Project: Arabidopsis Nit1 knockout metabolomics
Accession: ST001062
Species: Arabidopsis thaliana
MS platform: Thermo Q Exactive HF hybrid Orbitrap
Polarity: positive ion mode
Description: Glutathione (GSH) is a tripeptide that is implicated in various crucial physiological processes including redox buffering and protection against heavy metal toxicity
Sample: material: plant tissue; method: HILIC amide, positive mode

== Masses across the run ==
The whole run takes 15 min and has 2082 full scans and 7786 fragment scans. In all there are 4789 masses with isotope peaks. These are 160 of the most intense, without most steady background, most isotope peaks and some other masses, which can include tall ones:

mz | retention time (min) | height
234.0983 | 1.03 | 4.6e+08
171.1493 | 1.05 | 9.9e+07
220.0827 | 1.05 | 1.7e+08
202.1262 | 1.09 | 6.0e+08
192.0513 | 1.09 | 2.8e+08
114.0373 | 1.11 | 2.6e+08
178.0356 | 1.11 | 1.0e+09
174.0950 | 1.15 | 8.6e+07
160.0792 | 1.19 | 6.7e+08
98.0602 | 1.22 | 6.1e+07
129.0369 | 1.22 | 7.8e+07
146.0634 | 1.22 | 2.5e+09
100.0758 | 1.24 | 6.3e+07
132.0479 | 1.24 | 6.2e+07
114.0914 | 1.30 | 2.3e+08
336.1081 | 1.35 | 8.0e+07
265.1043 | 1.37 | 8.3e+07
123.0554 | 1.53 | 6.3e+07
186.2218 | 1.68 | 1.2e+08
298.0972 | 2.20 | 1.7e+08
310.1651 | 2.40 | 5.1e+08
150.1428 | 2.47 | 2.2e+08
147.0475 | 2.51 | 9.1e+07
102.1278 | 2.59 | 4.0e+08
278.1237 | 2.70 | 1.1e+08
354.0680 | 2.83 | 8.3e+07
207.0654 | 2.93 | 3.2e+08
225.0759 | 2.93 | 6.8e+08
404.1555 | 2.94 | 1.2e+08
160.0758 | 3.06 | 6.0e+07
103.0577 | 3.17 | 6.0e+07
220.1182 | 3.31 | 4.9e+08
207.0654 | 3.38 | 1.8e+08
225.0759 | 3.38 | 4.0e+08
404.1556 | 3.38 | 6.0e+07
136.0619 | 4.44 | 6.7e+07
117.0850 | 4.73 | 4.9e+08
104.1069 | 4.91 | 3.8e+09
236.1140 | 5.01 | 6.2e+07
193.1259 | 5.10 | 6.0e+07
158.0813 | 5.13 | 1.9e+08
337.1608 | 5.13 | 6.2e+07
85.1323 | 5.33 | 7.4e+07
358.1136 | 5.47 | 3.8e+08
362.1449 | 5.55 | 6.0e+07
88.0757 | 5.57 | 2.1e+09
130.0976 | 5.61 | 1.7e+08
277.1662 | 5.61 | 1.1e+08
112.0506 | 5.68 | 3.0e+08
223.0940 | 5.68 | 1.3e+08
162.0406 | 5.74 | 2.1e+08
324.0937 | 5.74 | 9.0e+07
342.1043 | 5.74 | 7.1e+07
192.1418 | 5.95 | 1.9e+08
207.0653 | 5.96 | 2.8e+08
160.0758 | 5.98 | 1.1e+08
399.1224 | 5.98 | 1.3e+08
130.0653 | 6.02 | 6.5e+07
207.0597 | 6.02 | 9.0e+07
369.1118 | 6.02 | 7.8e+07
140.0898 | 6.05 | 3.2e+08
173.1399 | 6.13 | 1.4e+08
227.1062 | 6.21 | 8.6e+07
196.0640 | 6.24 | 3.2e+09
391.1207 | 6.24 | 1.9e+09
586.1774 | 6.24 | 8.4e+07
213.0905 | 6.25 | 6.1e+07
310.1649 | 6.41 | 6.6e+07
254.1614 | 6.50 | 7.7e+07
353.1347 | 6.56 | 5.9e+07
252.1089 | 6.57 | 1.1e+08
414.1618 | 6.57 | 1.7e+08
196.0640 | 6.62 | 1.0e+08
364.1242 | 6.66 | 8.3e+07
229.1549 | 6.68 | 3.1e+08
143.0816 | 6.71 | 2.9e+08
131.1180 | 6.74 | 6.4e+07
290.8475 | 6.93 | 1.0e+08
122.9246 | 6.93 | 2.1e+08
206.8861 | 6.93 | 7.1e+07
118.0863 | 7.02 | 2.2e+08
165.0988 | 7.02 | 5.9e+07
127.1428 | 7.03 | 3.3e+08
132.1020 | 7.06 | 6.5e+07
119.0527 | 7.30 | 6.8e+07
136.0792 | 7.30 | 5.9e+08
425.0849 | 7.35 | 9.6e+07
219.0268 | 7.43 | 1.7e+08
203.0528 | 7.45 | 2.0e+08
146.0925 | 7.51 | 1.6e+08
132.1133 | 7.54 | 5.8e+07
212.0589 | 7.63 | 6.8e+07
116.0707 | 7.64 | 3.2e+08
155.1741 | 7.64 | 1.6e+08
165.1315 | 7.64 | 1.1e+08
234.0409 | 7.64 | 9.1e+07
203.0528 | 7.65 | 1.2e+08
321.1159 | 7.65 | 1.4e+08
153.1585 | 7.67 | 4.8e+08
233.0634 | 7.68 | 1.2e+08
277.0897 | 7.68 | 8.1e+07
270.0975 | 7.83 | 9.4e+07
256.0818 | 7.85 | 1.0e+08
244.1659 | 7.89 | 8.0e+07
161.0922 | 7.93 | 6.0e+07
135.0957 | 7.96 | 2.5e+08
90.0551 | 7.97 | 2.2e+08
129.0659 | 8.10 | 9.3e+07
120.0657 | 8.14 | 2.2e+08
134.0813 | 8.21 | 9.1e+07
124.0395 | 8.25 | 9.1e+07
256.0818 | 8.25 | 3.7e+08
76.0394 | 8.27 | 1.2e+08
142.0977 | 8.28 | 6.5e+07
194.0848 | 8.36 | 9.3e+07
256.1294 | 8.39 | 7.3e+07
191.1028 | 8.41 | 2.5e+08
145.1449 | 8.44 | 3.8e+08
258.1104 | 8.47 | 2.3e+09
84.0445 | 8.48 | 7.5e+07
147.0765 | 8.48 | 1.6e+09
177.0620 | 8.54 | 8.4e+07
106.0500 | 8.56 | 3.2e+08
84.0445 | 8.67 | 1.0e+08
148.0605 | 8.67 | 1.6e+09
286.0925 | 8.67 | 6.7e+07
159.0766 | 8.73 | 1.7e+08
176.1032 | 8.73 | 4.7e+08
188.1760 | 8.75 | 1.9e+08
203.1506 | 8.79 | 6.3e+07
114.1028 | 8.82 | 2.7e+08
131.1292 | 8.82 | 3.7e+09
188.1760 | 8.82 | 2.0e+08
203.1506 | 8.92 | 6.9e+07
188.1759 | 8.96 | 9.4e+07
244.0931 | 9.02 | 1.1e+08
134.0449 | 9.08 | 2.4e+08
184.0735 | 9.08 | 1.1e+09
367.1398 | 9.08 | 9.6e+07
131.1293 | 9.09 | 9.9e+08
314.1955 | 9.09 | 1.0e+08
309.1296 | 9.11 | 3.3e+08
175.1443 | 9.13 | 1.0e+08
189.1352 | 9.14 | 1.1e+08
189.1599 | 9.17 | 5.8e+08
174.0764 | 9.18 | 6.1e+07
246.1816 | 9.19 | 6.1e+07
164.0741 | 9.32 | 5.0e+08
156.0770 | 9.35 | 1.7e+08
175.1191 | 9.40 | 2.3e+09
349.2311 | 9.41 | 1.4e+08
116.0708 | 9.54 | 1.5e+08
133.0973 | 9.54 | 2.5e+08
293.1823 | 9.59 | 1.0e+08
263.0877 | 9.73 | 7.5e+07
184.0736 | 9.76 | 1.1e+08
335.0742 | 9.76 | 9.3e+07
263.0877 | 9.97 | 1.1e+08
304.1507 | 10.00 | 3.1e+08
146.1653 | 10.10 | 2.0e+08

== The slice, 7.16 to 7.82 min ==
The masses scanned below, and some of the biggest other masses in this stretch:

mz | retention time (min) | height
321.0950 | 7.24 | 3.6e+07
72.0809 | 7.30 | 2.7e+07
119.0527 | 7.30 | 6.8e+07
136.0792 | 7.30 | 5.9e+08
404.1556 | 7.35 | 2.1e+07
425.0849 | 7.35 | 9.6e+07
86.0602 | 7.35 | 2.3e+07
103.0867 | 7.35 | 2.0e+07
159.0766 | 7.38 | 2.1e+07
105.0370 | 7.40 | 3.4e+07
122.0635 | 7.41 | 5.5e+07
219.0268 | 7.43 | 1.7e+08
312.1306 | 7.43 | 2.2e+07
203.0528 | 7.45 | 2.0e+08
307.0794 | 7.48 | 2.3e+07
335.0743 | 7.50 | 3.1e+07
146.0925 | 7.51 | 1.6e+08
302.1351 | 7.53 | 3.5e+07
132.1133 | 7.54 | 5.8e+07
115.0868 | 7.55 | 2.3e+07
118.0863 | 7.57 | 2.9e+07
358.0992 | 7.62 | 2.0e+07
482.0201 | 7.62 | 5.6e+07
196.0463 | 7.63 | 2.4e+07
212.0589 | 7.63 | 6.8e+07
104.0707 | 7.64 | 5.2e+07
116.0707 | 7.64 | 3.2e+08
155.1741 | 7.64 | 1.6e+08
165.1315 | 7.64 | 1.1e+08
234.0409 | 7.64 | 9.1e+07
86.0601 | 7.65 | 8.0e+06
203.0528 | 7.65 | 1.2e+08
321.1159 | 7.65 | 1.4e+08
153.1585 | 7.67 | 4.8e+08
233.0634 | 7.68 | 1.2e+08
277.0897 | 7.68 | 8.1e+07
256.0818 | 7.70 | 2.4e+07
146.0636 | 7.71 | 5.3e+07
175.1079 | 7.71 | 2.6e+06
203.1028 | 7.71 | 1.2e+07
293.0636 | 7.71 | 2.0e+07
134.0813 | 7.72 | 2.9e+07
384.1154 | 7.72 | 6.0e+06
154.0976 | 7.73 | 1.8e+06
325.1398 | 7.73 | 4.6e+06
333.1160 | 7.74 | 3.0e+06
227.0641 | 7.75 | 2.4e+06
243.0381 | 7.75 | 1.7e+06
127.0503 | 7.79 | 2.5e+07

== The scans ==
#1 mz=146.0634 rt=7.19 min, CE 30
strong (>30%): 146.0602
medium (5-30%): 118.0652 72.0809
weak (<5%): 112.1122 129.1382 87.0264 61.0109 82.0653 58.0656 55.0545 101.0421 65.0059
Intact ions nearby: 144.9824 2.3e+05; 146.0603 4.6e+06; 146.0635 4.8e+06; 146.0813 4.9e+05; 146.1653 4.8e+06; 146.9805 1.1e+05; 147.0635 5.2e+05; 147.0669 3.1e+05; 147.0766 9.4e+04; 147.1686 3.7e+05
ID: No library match. Formula: undetermined. By mass alone: 82.0653 C5H8N+, 72.0809 C4H10N+, 58.0656 C3H8N+, 55.0545 C4H7+. The spectrum may be mixed.

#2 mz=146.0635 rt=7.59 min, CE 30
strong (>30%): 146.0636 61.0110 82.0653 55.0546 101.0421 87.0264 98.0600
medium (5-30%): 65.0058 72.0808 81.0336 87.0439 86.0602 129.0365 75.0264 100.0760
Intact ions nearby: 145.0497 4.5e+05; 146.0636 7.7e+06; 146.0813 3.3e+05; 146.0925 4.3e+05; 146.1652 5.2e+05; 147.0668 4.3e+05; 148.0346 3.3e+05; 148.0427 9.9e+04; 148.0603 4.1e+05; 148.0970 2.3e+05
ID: Peaks explained: 101.0421 C5H9S+, 82.0653 C5H8N+, 61.0110 C2H5S+, 55.0546 C4H7+. Composition C6H12NOS+; not identified further.

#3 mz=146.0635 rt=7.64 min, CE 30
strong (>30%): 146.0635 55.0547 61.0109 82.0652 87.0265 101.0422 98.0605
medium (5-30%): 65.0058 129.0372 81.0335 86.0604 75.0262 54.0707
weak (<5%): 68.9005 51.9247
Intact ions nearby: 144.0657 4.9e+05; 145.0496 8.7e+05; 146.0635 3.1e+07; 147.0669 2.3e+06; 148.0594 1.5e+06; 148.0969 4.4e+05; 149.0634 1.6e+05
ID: Fragment formulas: 61.0109 C2H5S+, 55.0547 C4H7+. Composition C6H12NOS+; not identified further. Likely class: Sulfoxides.

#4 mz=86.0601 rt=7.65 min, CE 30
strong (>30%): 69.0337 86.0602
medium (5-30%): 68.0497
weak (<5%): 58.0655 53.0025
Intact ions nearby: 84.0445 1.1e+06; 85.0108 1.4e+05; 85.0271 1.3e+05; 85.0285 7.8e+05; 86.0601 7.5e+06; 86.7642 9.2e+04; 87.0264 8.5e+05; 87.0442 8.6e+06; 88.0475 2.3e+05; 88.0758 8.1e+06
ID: Comes out with scan 2, which has this ion among its fragments, so it may be a piece formed before the scan. From this scan alone: Assigned product ions: 69.0337 C4H5O+, 68.0497 C4H6N+. Composition C4H8NO+; not identified further.

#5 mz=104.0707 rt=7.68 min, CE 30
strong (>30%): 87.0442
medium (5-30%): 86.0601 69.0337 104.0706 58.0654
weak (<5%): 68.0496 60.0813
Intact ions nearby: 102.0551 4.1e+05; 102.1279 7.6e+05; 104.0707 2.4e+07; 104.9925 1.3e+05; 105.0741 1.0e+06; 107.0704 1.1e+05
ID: Assigned ions: 87.0442 C4H7O2+, 86.0601 C4H8NO+, 69.0337 C4H5O+. Composition C4H10NO2+; not identified further. Possibly formed in the source.

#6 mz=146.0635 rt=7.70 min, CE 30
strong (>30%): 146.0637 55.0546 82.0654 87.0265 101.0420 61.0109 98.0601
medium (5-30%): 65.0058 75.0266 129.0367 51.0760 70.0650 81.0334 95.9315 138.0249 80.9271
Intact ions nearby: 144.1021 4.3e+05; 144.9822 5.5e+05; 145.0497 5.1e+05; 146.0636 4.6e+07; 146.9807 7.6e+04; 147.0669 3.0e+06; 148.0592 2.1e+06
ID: Assigned product ions: 101.0420 C5H9S+, 98.0601 C5H8NO+, 87.0265 C4H7S+, 82.0654 C5H8N+, 61.0109 C2H5S+, 55.0546 C4H7+. Composition C6H12NOS+; not identified further. Likely class: Sulfoxides.

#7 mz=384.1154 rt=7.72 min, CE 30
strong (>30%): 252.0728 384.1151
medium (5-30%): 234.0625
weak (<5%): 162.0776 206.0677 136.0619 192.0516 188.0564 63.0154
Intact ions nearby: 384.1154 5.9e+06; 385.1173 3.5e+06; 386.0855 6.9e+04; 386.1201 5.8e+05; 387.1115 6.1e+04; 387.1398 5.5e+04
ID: Assigned ions: 252.0728 C9H10N5O4+, 234.0625 C9H8N5O3+, 162.0776 C7H8N5+. [M+H]+ of S-N6-succinyladenosine (C14H17N5O8); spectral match. O=C(O)CC(Nc1ncnc2c1ncn2C1OC(CO)C(O)C1O)C(=O)O. Belongs to Purine nucleosides.

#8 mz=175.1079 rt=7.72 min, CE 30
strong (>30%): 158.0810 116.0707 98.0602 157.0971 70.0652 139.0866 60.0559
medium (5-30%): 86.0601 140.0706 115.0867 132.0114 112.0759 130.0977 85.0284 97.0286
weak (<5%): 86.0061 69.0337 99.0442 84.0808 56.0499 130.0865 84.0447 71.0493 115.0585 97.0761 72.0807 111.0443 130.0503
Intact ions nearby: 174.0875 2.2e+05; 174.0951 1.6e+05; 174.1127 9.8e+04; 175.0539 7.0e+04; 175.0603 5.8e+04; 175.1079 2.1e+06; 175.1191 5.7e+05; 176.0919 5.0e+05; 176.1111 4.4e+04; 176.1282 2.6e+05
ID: Fragment formulas: 158.0810 C7H12NO3+, 157.0971 C7H13N2O2+, 116.0707 C5H10NO2+, 98.0602 C5H8NO+. Likely formula C7H14N2O3 ([M+H]+, ion C7H15N2O3+). Likely class: Carboxylic acids and derivatives.

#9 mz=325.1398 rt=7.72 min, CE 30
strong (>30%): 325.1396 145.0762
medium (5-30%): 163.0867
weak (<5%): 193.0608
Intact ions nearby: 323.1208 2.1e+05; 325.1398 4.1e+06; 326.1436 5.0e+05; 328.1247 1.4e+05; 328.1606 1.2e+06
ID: Peaks explained: 163.0867 C9H11N2O+, 145.0762 C9H9N2+. Likely formula C15H20N2O6 ([M+H]+, ion C15H21N2O6+).

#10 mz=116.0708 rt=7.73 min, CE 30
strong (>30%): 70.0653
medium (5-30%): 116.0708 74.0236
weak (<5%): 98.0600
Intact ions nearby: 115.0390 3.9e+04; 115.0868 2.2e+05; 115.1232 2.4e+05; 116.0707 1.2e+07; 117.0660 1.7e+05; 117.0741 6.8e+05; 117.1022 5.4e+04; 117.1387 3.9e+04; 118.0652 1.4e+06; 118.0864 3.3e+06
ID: Peaks explained: 74.0236 C2H4NO2+, 70.0653 C4H8N+. Composition C5H10NO2+; not identified further. Likely class: Carboxylic acids and derivatives. Possibly formed in the source.

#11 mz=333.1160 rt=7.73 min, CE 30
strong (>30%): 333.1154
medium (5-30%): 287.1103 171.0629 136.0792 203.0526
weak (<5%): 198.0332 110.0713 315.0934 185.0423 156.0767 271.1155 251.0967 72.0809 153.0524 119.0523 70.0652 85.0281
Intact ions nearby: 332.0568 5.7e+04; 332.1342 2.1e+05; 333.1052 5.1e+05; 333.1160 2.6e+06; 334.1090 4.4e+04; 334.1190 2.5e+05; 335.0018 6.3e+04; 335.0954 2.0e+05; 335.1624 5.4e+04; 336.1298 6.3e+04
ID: Fragments: 287.1103 C11H20NaO7+, 271.1155 C11H20NaO6+, 203.0526 C6H12NaO6+, 185.0423 C6H10NaO5+, 171.0629 C6H12NaO4+, 153.0524 C6H10NaO3+. Likely formula C12H22O9 ([M+Na]+, ion C12H22NaO9+).

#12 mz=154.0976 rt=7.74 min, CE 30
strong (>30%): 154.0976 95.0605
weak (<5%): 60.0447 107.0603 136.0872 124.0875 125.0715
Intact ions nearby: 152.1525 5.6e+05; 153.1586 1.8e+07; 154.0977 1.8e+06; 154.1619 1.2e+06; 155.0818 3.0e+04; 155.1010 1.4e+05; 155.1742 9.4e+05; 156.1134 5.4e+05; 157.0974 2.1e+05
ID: Assigned product ions: 95.0605 C5H7N2+, 60.0447 C2H6NO+. Likely formula C7H11N3O ([M+H]+, ion C7H12N3O+).
Structure candidates for C7H11N3O [M+H]+, most likely first: 0.38 4,5,6,7-tetrahydro-3H-imidazo[4,5-c]pyridin-6-ylmethanol, OCC1Cc2nc[nH]c2CN1; 0.07 OCN1CCc2nc[nH]c2C1 (in silico); 0.55 not listed

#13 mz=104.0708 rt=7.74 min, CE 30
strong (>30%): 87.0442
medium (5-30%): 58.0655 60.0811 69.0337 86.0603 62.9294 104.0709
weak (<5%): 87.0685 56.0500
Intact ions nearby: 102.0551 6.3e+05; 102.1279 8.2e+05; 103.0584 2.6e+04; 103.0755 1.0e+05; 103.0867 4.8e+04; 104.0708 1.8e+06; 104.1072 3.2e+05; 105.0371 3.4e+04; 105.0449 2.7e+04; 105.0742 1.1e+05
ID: Assigned ions: 87.0442 C4H7O2+, 69.0337 C4H5O+, 60.0811 C3H10N+, 58.0655 C3H8N+. Composition C4H10NO2+; not identified further. Possibly formed in the source.

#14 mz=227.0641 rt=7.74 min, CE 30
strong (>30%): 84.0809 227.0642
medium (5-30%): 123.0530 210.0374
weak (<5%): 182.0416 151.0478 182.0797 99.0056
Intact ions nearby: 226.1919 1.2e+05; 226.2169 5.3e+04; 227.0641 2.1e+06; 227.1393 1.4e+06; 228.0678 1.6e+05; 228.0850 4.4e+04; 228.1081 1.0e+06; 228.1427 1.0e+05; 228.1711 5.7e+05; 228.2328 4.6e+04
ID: Likely formula C7H12N2O5 ([M+Na]+, ion C7H12N2NaO5+). Likely class: Carboxylic acids and derivatives.
Structure candidates for C7H12N2O5 [M+Na]+, most likely first: 0.19 5-amino-2-[(2-hydroxyacetyl)amino]-5-oxopentanoic acid, NC(=O)CCC(NC(=O)CO)C(=O)O (in silico); 0.81 not listed

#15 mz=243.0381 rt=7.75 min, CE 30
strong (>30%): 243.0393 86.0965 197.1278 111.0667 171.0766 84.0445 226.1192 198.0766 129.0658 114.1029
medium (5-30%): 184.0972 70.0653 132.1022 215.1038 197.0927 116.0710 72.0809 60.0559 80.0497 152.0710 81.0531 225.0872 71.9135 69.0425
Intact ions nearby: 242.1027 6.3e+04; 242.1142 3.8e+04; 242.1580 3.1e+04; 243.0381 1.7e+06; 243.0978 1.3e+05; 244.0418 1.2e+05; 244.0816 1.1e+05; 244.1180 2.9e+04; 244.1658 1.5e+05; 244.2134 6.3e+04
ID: Elutes with scan 14, and together they fit one molecule, C7H12N2O5, as [M+Na]+ there and [M+K]+ here. So this ion is probably C7H12KN2O5+.

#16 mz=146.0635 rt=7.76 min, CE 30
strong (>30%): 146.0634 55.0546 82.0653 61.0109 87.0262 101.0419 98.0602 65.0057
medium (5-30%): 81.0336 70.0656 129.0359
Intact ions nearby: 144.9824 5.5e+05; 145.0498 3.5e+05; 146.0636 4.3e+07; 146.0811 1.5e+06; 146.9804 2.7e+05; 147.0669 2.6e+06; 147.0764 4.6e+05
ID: Assigned product ions: 101.0419 C5H9S+, 98.0602 C5H8NO+, 87.0262 C4H7S+, 82.0653 C5H8N+, 61.0109 C2H5S+, 55.0546 C4H7+. Composition C6H12NOS+; not identified further. Likely class: Sulfoxides.

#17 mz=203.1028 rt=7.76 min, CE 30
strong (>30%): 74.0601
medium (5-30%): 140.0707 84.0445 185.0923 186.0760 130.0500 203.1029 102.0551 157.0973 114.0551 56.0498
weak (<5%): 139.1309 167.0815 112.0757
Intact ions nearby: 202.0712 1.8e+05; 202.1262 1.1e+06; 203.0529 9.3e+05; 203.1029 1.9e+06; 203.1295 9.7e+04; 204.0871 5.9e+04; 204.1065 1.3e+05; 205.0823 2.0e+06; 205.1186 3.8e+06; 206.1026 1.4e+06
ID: Assigned product ions: 186.0760 C8H12NO4+, 140.0707 C7H10NO2+, 130.0500 C5H8NO3+, 102.0551 C4H8NO2+, 84.0445 C4H6NO+, 74.0601 C3H8NO+. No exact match. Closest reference: Glutamylglycine, NC(CCC(=O)NCC(=O)O)C(=O)O ([M+H]+ 205.0819), shifted by -1.9793 (+CH2 -O). Likely C8H14N2O4, observed as [M+H]+. The scaffold is a hypothesis.

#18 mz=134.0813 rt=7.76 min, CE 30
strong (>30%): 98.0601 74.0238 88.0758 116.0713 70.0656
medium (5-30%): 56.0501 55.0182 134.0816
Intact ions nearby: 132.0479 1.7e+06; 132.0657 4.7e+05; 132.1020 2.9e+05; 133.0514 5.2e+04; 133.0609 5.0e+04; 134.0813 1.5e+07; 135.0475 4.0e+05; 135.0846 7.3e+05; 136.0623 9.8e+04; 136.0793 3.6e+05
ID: Assigned product ions: 98.0601 C5H8NO+, 88.0758 C4H10NO+, 74.0238 C2H4NO2+. Likely formula C5H11NO3 ([M+H]+, ion C5H12NO3+).
Structure candidates for C5H11NO3 [M+H]+, most likely first: 0.48 2-amino-4-hydroxypentanoic acid, CC(O)CC(N)C(=O)O; 0.05 CCC(O)C(N)C(=O)O; 0.47 not listed

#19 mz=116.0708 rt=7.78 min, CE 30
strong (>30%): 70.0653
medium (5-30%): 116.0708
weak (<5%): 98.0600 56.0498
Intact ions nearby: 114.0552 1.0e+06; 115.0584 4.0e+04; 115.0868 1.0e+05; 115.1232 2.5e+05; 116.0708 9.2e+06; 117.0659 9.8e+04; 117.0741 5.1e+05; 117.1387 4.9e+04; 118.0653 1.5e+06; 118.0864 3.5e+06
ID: Peaks explained: 98.0600 C5H8NO+, 70.0653 C4H8N+. Composition C5H10NO2+; not identified further. Likely class: Carboxylic acids and derivatives. Possibly formed in the source.

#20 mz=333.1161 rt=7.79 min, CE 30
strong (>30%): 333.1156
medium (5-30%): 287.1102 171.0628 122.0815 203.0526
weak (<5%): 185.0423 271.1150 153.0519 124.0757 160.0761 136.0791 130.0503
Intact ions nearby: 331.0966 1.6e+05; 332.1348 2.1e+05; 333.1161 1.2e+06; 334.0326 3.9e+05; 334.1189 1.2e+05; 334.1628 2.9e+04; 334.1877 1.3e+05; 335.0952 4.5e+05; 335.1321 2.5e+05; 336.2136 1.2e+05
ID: Fragment formulas: 287.1102 C11H20NaO7+, 171.0628 C6H12NaO4+. Likely formula C12H22O9 ([M+Na]+, ion C12H22NaO9+).

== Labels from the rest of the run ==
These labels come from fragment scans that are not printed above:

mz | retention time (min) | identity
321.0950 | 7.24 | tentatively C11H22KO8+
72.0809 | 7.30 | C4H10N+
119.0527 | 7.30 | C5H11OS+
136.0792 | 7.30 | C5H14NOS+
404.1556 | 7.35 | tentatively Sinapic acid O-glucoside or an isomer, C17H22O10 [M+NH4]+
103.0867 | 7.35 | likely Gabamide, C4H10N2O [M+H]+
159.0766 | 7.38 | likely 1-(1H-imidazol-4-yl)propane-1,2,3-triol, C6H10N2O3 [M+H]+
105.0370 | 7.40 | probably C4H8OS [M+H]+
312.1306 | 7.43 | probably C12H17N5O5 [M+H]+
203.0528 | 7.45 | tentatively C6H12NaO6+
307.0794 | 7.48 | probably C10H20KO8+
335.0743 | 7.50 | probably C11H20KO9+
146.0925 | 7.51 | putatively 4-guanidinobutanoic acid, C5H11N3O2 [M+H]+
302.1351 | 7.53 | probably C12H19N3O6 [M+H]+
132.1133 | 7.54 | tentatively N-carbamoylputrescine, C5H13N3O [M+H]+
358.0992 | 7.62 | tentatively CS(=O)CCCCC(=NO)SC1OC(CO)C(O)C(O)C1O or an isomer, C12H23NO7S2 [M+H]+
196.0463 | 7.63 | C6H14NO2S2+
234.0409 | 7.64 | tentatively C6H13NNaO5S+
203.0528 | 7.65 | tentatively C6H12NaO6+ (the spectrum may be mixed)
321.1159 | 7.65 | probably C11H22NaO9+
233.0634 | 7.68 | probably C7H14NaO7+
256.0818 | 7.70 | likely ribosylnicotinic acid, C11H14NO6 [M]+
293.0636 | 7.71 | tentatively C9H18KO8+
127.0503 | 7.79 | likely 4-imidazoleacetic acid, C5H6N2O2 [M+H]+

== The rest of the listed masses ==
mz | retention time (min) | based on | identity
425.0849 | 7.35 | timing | probably [M+K]+ of the molecule that gives 404.1556 (tentatively Sinapic acid O-glucoside or an isomer)
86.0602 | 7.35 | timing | probably [M+H-NH3]+ of the molecule that gives 103.0867 (likely Gabamide)
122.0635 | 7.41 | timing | probably [M+NH4]+ of the molecule that gives 105.0370 (C4H8OS)
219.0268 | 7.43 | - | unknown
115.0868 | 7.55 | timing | probably [M+H-NH3]+ of the molecule that gives 132.1133 (tentatively N-carbamoylputrescine)
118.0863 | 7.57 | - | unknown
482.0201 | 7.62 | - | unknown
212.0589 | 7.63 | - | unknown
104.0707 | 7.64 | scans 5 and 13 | C4H10NO2+
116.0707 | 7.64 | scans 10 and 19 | C5H10NO2+
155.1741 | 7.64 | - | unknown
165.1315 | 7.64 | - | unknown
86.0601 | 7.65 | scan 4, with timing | C4H8NO+, probably an in-source fragment of the molecule that gives 104.0707 (C4H10NO2+)
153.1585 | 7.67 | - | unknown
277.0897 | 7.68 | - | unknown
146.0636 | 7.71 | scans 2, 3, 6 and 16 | C6H12NOS+
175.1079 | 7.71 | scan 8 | probably C7H14N2O3 [M+H]+
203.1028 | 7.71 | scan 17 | probably C8H14N2O4 [M+H]+
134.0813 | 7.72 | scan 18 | probably C5H11NO3 [M+H]+
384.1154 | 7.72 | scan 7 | putatively S-N6-succinyladenosine, C14H17N5O8 [M+H]+
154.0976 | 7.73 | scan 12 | probably C7H11N3O [M+H]+
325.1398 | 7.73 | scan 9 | probably C15H20N2O6 [M+H]+
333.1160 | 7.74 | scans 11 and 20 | probably C12H22O9 [M+Na]+
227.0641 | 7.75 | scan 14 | probably C7H12N2O5 [M+Na]+
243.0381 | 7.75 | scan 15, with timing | probably [M+K]+ of the molecule that gives 227.0641 (C7H12N2O5)

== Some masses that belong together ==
- At 7.35 min, 2 masses probably come from one molecule, tentatively Sinapic acid O-glucoside or an isomer (C17H22O10): 404.1556 [M+NH4]+ and 425.0849 [M+K]+.
- At 7.35 min, 2 masses probably come from one molecule, likely Gabamide (C4H10N2O): 103.0867 [M+H]+ and 86.0602 [M+H-NH3]+.
- At 7.40 min, 2 masses probably come from one molecule, C4H8OS: 105.0370 [M+H]+ and 122.0635 [M+NH4]+.
- At 7.54 min, 2 masses probably come from one molecule, tentatively N-carbamoylputrescine (C5H13N3O): 132.1133 [M+H]+ and 115.0868 [M+H-NH3]+.
- At 7.75 min, 2 masses probably come from one molecule, C7H12N2O5: 227.0641 [M+Na]+ and 243.0381 [M+K]+.